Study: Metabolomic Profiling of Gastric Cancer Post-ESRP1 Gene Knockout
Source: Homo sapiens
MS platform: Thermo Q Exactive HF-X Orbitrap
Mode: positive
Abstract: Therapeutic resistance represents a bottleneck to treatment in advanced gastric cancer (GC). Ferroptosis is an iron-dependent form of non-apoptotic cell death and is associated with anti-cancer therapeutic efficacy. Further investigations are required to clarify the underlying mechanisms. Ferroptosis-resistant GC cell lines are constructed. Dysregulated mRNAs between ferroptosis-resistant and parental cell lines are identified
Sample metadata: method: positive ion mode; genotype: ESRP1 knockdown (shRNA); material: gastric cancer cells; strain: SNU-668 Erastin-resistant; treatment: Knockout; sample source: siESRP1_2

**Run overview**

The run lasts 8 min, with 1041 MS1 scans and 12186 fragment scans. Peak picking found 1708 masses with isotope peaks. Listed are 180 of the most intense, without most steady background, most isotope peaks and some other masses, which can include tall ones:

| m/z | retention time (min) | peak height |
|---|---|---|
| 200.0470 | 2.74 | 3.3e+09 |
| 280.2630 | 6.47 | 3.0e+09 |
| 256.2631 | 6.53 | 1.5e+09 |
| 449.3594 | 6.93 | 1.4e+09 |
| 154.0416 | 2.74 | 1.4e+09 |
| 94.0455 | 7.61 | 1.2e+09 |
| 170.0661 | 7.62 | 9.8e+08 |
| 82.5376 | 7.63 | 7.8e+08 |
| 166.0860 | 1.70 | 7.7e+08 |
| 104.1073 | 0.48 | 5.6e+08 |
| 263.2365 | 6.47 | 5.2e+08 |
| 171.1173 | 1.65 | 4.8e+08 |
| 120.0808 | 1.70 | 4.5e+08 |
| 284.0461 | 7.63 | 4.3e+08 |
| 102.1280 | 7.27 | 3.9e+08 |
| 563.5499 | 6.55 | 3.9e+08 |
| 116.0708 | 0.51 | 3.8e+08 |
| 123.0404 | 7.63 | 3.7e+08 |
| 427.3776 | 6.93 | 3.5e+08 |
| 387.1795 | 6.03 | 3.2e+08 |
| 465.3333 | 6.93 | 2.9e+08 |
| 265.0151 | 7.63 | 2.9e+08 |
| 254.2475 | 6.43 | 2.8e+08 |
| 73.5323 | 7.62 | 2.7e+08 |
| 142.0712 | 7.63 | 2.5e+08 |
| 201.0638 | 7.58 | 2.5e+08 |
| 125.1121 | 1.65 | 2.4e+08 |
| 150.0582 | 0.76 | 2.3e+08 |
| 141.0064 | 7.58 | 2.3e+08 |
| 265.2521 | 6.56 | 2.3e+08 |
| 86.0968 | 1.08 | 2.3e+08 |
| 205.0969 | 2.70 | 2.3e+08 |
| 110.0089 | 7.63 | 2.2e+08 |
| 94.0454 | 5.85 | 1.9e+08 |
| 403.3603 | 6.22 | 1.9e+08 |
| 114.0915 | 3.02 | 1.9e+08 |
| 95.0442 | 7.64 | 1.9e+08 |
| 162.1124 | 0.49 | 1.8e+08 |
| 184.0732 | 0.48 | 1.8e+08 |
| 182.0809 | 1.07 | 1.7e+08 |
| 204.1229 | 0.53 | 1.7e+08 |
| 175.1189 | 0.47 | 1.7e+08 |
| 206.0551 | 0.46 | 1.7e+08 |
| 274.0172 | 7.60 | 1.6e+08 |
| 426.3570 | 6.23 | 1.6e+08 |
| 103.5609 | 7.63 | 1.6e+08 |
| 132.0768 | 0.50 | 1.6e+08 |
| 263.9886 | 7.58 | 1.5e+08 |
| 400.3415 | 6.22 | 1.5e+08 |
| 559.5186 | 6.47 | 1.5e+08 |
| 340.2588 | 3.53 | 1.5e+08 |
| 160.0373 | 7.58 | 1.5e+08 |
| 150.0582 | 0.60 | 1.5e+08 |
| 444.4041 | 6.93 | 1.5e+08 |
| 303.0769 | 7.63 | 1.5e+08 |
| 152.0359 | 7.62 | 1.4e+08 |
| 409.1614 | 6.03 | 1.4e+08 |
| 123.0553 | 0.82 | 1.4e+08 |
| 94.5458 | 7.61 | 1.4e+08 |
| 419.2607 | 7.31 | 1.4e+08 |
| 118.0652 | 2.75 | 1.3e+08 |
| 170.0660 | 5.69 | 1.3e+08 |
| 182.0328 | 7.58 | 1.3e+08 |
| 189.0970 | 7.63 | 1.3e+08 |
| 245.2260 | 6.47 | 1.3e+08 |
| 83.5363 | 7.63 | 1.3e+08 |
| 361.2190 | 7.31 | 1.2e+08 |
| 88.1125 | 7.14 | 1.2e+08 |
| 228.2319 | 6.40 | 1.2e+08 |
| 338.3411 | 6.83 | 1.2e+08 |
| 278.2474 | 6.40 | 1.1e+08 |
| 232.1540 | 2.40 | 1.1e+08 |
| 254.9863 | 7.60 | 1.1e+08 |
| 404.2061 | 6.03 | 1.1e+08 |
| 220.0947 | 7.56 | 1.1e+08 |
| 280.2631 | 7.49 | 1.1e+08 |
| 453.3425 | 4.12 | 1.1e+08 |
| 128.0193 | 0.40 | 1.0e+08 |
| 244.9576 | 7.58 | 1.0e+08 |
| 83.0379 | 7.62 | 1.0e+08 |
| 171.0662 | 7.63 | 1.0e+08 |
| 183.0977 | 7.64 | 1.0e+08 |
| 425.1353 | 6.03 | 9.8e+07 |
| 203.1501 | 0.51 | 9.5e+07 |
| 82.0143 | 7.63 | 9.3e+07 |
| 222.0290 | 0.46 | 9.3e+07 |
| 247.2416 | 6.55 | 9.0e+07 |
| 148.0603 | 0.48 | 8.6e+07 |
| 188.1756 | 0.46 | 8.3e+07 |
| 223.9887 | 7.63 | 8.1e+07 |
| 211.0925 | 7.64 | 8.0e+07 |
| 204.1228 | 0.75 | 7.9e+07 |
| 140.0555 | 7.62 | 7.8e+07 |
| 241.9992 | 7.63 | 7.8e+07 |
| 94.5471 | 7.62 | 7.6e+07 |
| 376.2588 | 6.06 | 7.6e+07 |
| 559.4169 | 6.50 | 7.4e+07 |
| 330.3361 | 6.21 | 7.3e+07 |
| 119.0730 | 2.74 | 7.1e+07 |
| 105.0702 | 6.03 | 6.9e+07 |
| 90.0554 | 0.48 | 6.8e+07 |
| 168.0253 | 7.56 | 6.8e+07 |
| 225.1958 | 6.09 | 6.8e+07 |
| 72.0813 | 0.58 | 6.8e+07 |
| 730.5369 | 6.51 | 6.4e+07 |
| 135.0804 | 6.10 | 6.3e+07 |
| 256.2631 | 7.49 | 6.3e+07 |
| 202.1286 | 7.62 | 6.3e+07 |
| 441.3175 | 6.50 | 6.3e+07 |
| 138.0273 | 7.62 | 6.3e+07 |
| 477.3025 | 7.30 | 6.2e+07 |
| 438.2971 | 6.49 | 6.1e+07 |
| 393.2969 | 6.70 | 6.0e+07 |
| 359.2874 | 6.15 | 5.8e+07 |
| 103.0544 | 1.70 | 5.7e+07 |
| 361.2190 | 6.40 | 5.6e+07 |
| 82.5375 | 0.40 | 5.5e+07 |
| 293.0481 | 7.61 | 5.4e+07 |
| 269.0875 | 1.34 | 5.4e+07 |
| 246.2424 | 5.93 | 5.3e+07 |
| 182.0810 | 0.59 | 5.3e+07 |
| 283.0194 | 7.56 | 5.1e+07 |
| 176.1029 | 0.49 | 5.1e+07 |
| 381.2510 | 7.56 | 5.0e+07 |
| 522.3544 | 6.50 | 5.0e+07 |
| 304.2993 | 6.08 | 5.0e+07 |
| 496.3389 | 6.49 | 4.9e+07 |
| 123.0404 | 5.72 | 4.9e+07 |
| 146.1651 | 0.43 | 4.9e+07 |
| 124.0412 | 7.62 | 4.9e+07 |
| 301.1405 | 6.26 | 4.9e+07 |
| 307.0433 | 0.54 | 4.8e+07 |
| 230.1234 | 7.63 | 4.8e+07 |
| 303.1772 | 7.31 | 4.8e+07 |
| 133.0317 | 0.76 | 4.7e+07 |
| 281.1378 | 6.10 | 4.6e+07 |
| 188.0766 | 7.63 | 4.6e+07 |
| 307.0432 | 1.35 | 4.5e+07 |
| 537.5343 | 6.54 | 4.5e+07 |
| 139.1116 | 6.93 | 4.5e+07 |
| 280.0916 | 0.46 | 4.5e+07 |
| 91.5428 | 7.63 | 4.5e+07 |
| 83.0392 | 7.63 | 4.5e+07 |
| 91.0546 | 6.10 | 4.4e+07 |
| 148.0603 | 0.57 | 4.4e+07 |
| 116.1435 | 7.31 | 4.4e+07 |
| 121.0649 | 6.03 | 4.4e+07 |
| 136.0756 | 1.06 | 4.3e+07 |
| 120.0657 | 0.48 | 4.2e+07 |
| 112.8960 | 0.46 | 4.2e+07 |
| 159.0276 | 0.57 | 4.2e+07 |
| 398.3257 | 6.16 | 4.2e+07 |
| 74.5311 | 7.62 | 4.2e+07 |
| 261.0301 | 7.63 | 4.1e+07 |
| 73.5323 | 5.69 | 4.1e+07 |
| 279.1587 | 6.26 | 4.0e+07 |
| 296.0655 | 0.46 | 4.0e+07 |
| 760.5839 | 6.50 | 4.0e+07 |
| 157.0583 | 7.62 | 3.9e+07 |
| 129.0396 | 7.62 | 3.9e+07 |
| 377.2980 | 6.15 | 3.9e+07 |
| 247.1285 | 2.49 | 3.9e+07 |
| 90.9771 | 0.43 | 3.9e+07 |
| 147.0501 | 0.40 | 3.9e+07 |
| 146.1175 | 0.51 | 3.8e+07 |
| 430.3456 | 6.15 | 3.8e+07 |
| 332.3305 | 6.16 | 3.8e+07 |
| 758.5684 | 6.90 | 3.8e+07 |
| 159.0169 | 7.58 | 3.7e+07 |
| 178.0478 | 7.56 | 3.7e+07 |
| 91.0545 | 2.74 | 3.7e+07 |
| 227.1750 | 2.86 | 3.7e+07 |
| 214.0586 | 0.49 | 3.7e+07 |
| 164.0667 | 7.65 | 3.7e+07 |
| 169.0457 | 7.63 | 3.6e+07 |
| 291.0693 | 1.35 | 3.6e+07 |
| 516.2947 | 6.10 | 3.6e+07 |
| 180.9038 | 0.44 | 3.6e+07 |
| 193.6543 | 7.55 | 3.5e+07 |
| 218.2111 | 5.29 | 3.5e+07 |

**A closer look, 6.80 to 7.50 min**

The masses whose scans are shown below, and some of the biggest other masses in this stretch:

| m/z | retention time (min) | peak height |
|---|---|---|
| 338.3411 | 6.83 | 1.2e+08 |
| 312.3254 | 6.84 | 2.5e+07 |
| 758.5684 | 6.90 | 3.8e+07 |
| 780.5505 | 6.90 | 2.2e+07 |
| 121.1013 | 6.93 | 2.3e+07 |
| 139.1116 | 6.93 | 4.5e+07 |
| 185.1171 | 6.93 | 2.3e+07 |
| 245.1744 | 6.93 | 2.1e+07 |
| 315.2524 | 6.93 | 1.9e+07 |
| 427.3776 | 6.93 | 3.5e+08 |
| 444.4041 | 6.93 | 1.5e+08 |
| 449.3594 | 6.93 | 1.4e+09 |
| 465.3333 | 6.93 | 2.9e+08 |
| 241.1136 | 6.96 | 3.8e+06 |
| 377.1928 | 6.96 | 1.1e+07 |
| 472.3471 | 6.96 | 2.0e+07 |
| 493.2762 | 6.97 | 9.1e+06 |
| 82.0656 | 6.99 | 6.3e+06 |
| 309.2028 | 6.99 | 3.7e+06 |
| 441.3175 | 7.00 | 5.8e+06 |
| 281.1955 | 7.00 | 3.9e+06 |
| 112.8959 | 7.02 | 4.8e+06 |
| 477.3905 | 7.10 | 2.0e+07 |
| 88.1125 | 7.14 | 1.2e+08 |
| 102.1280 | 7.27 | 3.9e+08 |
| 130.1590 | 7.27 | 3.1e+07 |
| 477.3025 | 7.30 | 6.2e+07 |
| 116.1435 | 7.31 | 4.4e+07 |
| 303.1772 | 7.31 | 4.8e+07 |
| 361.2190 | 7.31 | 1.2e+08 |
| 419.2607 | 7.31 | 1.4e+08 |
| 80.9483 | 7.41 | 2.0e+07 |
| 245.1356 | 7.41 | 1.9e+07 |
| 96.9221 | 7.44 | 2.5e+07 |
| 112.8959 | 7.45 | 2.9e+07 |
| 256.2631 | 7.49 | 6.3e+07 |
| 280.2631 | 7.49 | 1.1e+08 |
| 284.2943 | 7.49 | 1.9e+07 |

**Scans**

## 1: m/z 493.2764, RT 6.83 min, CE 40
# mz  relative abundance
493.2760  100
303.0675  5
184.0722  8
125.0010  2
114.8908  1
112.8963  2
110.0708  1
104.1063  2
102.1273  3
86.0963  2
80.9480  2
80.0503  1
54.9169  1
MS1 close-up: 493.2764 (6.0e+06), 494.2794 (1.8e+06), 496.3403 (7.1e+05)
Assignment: By mass alone: 102.1273 C6H16N+, 86.0963 C5H12N+.

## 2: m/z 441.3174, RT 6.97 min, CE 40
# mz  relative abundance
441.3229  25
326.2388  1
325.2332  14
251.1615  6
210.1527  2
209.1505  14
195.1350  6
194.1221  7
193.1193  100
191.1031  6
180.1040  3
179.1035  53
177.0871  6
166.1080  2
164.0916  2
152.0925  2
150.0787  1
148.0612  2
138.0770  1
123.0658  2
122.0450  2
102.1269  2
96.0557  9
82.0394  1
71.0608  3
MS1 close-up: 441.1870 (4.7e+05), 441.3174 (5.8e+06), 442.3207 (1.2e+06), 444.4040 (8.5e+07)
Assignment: By mass alone: 96.0557 C4H6N3+. Formula candidates: C21H41N6O4+ 0.10.

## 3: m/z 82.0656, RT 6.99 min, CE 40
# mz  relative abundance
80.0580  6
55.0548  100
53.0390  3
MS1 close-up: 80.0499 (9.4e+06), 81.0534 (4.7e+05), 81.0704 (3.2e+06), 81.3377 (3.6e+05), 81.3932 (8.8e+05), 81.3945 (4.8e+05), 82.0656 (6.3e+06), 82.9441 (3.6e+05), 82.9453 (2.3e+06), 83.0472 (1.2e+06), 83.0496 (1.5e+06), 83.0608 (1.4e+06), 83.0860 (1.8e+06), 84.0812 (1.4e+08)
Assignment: Best ion formula, uncertain: C5H8N+.
Annotated peaks: m/z 55.0548 C4H7+ (HCN lost)

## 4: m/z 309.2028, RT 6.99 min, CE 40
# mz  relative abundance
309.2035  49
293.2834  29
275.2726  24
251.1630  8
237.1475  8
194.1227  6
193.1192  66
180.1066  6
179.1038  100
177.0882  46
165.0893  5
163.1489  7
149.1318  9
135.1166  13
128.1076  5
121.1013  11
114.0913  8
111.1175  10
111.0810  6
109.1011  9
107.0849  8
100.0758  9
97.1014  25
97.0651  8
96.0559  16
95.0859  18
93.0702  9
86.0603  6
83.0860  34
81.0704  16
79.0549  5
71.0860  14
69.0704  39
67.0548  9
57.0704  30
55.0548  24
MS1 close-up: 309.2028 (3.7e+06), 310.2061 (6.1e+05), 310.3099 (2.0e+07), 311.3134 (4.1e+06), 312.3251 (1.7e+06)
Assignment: Best ion formula, uncertain: C16H30NaO4+. The call may need more than this one scan.
Annotated peaks: m/z 309.2035 C16H30NaO4+ (precursor); m/z 251.1630 C13H24NaO3+ (C3H6O lost); m/z 193.1192 C10H18NaO2+; m/z 179.1038 C9H16NaO2+; m/z 177.0882 C9H14NaO2+; m/z 165.0893 C8H14NaO2+; m/z 163.1489 C12H19+; m/z 149.1318 C11H17+; m/z 135.1166 C10H15+; m/z 121.1013 C9H13+; m/z 111.1175 C8H15+; m/z 111.0810 C7H11O+; m/z 109.1011 C8H13+; m/z 107.0849 C8H11+; m/z 97.1014 C7H13+; m/z 97.0651 C6H9O+; m/z 95.0859 C7H11+; m/z 93.0702 C7H9+; m/z 83.0860 C6H11+; m/z 81.0704 C6H9+; m/z 79.0549 C6H7+; m/z 71.0860 C5H11+; m/z 69.0704 C5H9+; m/z 67.0548 C5H7+; m/z 57.0704 C4H9+; m/z 55.0548 C4H7+

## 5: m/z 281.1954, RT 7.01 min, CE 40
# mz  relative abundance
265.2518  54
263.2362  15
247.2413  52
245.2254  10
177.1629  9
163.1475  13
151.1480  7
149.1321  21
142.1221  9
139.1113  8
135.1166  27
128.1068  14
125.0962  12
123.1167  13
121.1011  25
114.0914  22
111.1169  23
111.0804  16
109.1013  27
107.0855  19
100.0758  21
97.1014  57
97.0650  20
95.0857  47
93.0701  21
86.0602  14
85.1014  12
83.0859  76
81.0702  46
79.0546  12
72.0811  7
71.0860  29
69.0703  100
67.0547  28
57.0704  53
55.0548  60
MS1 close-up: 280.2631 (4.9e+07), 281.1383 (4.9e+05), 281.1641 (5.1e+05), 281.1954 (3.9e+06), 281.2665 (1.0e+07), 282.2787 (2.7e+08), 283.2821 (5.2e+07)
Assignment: Best ion formula, uncertain: C13H29O6+. The spectrum may be mixed.
Annotated peaks: m/z 163.1475 C12H19+; m/z 151.1480 C11H19+; m/z 149.1321 C11H17+; m/z 139.1113 C9H15O+; m/z 135.1166 C10H15+; m/z 125.0962 C8H13O+; m/z 123.1167 C9H15+; m/z 121.1011 C9H13+; m/z 111.1169 C8H15+; m/z 111.0804 C7H11O+; m/z 109.1013 C8H13+; m/z 107.0855 C8H11+; m/z 97.1014 C7H13+; m/z 97.0650 C6H9O+; m/z 95.0857 C7H11+; m/z 93.0701 C7H9+; m/z 85.1014 C6H13+; m/z 83.0859 C6H11+; m/z 81.0702 C6H9+; m/z 79.0546 C6H7+; m/z 71.0860 C5H11+; m/z 69.0703 C5H9+; m/z 67.0547 C5H7+; m/z 57.0704 C4H9+; m/z 55.0548 C4H7+

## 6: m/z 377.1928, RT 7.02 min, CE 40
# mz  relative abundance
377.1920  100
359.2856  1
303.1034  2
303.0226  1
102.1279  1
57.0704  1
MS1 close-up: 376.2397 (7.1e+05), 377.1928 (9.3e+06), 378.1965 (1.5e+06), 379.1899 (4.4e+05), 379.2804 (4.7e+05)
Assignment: Ion formula C16H34KO7+; adduct and structure open. Another ion of the same compound would help confirm this.

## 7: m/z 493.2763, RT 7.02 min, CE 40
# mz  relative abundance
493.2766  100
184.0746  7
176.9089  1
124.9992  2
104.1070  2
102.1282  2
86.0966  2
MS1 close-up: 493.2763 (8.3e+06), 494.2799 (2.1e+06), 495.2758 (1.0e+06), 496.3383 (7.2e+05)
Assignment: By mass alone: 104.1070 C5H14NO+, 102.1282 C6H16N+, 86.0966 C5H12N+.

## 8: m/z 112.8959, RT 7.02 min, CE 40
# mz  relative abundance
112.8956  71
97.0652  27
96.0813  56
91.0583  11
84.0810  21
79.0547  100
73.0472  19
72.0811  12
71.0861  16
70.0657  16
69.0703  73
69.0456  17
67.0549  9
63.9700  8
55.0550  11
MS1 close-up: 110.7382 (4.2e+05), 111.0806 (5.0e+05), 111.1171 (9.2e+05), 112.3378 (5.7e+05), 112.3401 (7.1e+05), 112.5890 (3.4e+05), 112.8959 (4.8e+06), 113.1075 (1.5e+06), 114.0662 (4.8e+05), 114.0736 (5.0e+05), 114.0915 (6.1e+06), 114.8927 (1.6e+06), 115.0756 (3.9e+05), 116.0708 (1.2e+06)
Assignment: No annotation.

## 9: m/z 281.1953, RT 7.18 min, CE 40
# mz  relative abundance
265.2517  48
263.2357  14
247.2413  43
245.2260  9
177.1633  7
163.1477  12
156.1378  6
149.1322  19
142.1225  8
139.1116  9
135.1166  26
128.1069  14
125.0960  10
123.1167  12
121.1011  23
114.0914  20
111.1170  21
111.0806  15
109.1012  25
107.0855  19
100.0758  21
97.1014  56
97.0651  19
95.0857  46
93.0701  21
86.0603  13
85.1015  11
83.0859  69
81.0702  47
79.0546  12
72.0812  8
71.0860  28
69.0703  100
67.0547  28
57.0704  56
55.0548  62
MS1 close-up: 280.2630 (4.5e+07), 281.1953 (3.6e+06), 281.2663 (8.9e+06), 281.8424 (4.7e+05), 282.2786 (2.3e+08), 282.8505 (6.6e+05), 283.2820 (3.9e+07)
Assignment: Best ion formula, uncertain: C13H29O6+. The spectrum may be mixed.
Annotated peaks: m/z 163.1477 C12H19+; m/z 149.1322 C11H17+; m/z 139.1116 C9H15O+; m/z 135.1166 C10H15+; m/z 125.0960 C8H13O+; m/z 123.1167 C9H15+; m/z 121.1011 C9H13+; m/z 111.1170 C8H15+; m/z 111.0806 C7H11O+; m/z 109.1012 C8H13+; m/z 107.0855 C8H11+; m/z 97.1014 C7H13+; m/z 97.0651 C6H9O+; m/z 95.0857 C7H11+; m/z 93.0701 C7H9+; m/z 85.1015 C6H13+; m/z 83.0859 C6H11+; m/z 81.0702 C6H9+; m/z 79.0546 C6H7+; m/z 71.0860 C5H11+; m/z 69.0703 C5H9+; m/z 67.0547 C5H7+; m/z 57.0704 C4H9+; m/z 55.0548 C4H7+

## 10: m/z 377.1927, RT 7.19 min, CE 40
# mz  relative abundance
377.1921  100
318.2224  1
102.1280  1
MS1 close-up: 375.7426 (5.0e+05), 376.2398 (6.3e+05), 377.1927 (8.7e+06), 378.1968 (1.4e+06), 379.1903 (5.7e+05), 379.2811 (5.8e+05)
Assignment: Ion formula C16H34KO7+; adduct and structure open. Another ion of the same compound would help confirm this.

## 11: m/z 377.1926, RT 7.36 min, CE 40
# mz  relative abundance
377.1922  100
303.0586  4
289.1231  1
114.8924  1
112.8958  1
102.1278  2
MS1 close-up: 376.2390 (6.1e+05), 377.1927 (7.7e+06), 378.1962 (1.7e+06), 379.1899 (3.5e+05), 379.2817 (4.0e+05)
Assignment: Ion formula C16H34KO7+; adduct and structure open. Another ion of the same compound would help confirm this.

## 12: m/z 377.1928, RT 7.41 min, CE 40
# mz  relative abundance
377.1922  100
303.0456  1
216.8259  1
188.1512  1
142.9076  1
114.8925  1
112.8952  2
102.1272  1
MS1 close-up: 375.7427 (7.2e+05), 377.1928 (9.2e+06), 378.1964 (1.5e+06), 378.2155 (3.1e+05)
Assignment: Ion formula C16H34KO7+; adduct and structure open. Another ion of the same compound would help confirm this.

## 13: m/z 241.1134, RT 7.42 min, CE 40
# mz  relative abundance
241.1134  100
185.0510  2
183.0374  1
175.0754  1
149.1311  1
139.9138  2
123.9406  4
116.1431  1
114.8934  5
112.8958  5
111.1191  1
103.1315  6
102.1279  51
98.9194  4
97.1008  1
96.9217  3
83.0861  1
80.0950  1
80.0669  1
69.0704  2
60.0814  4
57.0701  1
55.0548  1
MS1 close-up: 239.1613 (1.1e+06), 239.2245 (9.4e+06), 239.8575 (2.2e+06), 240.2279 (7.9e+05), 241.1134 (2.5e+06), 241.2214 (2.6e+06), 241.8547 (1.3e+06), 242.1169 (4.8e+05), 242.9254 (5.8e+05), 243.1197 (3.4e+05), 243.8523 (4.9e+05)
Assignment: By mass alone: 60.0814 C3H10N+. The spectrum may be mixed.

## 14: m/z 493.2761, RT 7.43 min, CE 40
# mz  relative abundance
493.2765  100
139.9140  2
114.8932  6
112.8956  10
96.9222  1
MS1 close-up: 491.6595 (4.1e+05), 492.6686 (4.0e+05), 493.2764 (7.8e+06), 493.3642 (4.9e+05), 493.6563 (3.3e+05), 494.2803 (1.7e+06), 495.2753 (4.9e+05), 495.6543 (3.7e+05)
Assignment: Ion formula C22H46KO9+; adduct and structure open. Another ion of the same compound would help confirm this.

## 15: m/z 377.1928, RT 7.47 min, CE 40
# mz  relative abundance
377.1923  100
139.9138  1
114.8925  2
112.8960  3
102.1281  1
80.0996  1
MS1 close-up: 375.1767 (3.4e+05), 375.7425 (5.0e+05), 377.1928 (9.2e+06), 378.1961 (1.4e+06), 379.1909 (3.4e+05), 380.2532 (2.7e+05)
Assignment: Ion formula C16H34KO7+; adduct and structure open. Another ion of the same compound would help confirm this.

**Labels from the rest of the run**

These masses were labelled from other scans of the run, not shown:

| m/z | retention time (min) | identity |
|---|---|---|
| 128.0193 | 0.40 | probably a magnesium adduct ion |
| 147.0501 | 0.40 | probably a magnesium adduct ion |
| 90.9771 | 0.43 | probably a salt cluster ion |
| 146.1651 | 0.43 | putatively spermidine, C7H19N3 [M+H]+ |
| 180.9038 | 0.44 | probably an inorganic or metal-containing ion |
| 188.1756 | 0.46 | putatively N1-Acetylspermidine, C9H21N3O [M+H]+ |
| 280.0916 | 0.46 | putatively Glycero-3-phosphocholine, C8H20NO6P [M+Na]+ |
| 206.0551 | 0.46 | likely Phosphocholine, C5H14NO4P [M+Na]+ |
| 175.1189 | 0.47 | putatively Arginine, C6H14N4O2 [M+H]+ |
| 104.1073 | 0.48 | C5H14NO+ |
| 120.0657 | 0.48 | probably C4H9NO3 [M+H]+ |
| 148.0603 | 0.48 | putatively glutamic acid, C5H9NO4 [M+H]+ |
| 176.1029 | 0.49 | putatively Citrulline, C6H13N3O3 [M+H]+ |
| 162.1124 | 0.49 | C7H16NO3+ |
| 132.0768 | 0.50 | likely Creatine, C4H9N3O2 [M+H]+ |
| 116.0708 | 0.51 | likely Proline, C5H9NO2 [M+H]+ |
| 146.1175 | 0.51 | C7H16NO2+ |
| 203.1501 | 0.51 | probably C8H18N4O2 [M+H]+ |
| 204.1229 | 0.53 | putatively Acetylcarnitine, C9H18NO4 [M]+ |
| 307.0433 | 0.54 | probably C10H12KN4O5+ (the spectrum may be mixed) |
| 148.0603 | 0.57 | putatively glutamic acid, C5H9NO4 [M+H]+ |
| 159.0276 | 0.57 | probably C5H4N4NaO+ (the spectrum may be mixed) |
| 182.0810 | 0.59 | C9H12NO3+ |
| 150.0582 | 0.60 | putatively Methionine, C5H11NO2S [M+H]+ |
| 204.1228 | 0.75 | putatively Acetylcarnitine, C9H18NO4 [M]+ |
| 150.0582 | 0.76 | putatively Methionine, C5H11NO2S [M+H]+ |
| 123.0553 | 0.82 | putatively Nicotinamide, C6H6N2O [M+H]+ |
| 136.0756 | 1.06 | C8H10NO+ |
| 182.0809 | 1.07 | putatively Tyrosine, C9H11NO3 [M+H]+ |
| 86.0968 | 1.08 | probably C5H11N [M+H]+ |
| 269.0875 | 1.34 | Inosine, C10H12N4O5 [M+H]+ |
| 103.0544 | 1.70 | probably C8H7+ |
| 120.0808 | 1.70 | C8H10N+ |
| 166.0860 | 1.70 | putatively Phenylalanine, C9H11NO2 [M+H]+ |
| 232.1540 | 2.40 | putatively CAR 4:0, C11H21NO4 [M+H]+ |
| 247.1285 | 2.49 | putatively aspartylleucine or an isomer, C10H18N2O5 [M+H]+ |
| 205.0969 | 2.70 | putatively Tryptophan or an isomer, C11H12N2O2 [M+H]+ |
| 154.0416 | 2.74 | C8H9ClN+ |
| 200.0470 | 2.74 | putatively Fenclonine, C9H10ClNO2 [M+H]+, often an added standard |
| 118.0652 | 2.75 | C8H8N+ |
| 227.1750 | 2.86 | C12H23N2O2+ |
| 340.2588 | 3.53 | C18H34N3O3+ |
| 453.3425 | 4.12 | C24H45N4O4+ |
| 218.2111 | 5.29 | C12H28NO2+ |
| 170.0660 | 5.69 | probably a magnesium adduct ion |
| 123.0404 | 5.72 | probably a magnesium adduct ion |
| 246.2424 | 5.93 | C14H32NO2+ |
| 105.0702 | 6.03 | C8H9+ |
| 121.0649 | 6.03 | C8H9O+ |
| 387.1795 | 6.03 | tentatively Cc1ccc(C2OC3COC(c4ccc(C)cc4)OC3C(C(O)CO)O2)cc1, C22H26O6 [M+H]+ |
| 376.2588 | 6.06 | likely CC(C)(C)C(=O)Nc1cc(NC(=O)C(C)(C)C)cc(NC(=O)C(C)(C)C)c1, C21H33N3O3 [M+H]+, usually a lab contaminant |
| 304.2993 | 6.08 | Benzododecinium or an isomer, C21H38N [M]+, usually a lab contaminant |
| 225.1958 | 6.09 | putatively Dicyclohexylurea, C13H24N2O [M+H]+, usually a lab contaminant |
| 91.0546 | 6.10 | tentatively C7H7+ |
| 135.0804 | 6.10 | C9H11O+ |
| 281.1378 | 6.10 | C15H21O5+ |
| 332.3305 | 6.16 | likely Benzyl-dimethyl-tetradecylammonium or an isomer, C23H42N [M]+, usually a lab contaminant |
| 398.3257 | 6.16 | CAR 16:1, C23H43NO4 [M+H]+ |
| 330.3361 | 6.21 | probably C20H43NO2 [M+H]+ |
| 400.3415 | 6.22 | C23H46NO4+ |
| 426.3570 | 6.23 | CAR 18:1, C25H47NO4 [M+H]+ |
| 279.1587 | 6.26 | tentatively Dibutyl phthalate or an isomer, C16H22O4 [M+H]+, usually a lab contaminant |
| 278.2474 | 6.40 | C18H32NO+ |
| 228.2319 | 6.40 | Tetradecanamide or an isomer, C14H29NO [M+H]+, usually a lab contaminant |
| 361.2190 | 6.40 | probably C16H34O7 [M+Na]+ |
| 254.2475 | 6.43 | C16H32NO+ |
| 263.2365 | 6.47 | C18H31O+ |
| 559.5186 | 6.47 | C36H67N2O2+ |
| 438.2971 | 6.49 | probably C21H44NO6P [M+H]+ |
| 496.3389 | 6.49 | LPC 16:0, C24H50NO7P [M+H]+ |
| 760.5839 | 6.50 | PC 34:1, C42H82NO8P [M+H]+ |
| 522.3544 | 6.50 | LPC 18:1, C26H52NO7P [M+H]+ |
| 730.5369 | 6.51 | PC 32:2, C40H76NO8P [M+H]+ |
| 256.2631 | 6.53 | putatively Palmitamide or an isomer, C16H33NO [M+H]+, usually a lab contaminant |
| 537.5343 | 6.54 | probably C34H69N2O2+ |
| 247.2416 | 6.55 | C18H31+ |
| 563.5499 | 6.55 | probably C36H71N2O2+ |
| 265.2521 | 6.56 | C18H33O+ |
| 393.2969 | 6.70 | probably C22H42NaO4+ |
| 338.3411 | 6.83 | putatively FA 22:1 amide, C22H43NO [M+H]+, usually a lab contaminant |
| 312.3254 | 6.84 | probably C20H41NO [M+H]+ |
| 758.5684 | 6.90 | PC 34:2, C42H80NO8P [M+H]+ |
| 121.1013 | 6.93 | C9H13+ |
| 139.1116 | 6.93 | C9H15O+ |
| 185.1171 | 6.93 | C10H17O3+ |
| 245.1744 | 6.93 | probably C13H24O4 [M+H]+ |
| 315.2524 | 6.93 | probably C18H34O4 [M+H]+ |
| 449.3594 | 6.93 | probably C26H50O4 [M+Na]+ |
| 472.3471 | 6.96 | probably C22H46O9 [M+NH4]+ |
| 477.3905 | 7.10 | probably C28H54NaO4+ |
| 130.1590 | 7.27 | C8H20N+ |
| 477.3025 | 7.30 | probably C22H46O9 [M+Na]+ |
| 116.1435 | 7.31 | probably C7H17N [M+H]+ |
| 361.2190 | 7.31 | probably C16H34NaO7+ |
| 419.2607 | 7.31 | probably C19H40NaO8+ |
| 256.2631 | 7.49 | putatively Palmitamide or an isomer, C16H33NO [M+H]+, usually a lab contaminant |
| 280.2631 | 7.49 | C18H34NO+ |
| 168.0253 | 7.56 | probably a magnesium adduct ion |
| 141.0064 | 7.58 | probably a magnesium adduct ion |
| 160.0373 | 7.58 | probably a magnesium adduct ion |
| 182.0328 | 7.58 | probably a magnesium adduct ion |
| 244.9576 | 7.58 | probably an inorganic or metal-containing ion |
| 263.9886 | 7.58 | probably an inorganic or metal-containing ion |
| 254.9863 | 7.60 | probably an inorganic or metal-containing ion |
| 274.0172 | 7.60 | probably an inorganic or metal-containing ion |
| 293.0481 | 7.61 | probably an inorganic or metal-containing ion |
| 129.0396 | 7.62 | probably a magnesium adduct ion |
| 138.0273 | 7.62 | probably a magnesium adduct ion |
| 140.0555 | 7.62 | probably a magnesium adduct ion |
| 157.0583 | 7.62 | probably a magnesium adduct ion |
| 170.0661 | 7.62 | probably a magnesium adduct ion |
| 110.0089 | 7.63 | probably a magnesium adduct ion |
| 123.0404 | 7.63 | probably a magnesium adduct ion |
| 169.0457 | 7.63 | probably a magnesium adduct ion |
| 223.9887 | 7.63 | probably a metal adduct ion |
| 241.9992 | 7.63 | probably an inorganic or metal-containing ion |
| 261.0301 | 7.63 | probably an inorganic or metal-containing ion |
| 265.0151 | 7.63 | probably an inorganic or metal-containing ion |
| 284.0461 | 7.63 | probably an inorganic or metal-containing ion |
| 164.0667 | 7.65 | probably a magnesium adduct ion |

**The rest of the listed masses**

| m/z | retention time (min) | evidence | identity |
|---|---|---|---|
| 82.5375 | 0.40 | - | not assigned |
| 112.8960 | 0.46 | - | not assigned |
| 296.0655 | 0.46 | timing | probably [M+K]+ of the molecule that gives 280.0916 (putatively Glycero-3-phosphocholine) |
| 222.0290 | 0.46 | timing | probably [M+K]+ of the molecule that gives 206.0551 (likely Phosphocholine) |
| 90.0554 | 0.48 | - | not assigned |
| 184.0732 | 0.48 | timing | probably [M+H]+ of the molecule that gives 206.0551 (likely Phosphocholine) |
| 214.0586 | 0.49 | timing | probably [M+K]+ of the molecule that gives 176.1029 (putatively Citrulline) |
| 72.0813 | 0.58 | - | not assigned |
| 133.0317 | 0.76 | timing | probably [M+H-NH3]+ of the molecule that gives 150.0582 (putatively Methionine) |
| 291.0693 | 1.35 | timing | probably [M+Na]+ of the molecule that gives 269.0875 (Inosine) |
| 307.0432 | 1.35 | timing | probably [M+K]+ of the molecule that gives 269.0875 (Inosine) |
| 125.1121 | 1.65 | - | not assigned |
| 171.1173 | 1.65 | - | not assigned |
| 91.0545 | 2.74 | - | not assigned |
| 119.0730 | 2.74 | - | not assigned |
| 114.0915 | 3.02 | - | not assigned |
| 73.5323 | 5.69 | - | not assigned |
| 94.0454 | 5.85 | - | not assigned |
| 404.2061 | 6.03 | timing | probably [M+NH4]+ of the molecule that gives 387.1795 (C22H26O6) |
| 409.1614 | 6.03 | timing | probably [M+Na]+ of the molecule that gives 387.1795 (C22H26O6) |
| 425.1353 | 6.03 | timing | probably [M+K]+ of the molecule that gives 387.1795 (C22H26O6) |
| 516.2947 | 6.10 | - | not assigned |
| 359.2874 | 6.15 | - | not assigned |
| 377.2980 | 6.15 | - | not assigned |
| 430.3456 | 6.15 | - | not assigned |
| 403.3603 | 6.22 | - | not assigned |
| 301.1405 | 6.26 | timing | probably [M+Na]+ of the molecule that gives 279.1587 (tentatively Dibutyl phthalate or an isomer), usually a lab contaminant |
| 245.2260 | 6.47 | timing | probably [M+H-H2O]+ of the molecule that gives 263.2365 (C18H30O) |
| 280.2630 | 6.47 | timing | probably [M+NH4]+ of the molecule that gives 263.2365 (C18H30O) |
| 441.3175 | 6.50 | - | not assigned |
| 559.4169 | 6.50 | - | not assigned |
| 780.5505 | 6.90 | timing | probably [M+Na]+ of the molecule that gives 758.5684 (PC 34:2) |
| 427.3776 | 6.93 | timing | probably [M+H]+ of the molecule that gives 449.3594 (C26H50O4) |
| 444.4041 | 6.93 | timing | probably [M+NH4]+ of the molecule that gives 449.3594 (C26H50O4) |
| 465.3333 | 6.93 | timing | probably [M+K]+ of the molecule that gives 449.3594 (C26H50O4) |
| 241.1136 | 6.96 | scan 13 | not assigned |
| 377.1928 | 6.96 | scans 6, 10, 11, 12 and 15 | probably C16H34KO7+ |
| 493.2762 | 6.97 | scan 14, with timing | probably [M+K]+ of the molecule that gives 472.3471 (C22H46O9) |
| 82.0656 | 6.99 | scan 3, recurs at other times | tentatively C5H8N+ (perhaps background, or a peak's tail) |
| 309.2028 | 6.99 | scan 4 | tentatively C16H30NaO4+ |
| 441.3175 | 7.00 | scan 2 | not assigned |
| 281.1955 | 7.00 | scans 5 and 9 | tentatively C13H29O6+ (the spectrum may be mixed) |
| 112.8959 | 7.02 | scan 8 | not assigned |
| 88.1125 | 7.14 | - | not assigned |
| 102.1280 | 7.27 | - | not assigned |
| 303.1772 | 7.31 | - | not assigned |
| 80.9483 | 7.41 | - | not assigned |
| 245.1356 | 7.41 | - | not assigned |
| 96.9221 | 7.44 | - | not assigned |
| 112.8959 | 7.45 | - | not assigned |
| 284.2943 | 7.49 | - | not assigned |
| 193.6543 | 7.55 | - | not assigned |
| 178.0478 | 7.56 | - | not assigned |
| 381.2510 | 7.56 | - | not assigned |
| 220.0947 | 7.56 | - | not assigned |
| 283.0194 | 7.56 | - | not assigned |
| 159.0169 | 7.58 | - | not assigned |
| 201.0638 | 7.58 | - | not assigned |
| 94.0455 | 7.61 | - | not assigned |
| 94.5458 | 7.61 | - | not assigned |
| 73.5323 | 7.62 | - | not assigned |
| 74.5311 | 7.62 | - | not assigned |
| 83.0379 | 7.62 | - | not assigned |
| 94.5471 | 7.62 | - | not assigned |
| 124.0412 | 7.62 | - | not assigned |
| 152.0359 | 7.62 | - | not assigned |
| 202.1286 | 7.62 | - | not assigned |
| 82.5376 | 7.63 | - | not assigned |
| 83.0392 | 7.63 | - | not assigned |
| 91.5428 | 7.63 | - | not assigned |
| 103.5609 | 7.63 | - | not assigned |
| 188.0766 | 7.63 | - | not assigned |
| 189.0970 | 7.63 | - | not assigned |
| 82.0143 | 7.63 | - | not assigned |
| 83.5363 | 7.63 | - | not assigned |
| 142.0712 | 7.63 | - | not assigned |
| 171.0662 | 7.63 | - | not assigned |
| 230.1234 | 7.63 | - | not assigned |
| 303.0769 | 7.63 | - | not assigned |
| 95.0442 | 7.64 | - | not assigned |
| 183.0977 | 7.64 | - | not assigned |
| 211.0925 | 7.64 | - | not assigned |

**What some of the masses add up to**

- At 0.46 min, 2 masses probably come from one molecule, putatively Glycero-3-phosphocholine (C8H20NO6P): 280.0916 [M+Na]+ and 296.0655 [M+K]+.
- At 0.46 min, 3 masses probably come from one molecule, likely Phosphocholine (C5H14NO4P): 206.0551 [M+Na]+, 184.0732 [M+H]+ and 222.0290 [M+K]+.
- At 0.49 min, 2 masses probably come from one molecule, putatively Citrulline (C6H13N3O3): 176.1029 [M+H]+ and 214.0586 [M+K]+.
- At 0.76 min, 2 masses probably come from one molecule, putatively Methionine (C5H11NO2S): 150.0582 [M+H]+ and 133.0317 [M+H-NH3]+.
- At 1.34 min, 3 masses probably come from one molecule, Inosine (C10H12N4O5): 269.0875 [M+H]+, 291.0693 [M+Na]+ and 307.0432 [M+K]+.
- At 6.03 min, 4 masses probably come from one molecule, tentatively Cc1ccc(C2OC3COC(c4ccc(C)cc4)OC3C(C(O)CO)O2)cc1 (C22H26O6): 387.1795 [M+H]+, 409.1614 [M+Na]+, 404.2061 [M+NH4]+ and 425.1353 [M+K]+.
- At 6.26 min, 2 masses probably come from one molecule, tentatively Dibutyl phthalate or an isomer (C16H22O4), usually a lab contaminant: 279.1587 [M+H]+ and 301.1405 [M+Na]+.
- At 6.47 min, 3 masses probably come from one molecule, C18H30O: 263.2365 [M+H]+, 280.2630 [M+NH4]+ and 245.2260 [M+H-H2O]+.
- At 6.90 min, 2 masses probably come from one molecule, PC 34:2 (C42H80NO8P): 758.5684 [M+H]+ and 780.5505 [M+Na]+.
- At 6.93 min, 4 masses probably come from one molecule, C26H50O4: 449.3594 [M+Na]+, 427.3776 [M+H]+, 444.4041 [M+NH4]+ and 465.3333 [M+K]+.
- At 6.96 min, 2 masses probably come from one molecule, C22H46O9: 472.3471 [M+NH4]+ and 493.2762 [M+K]+.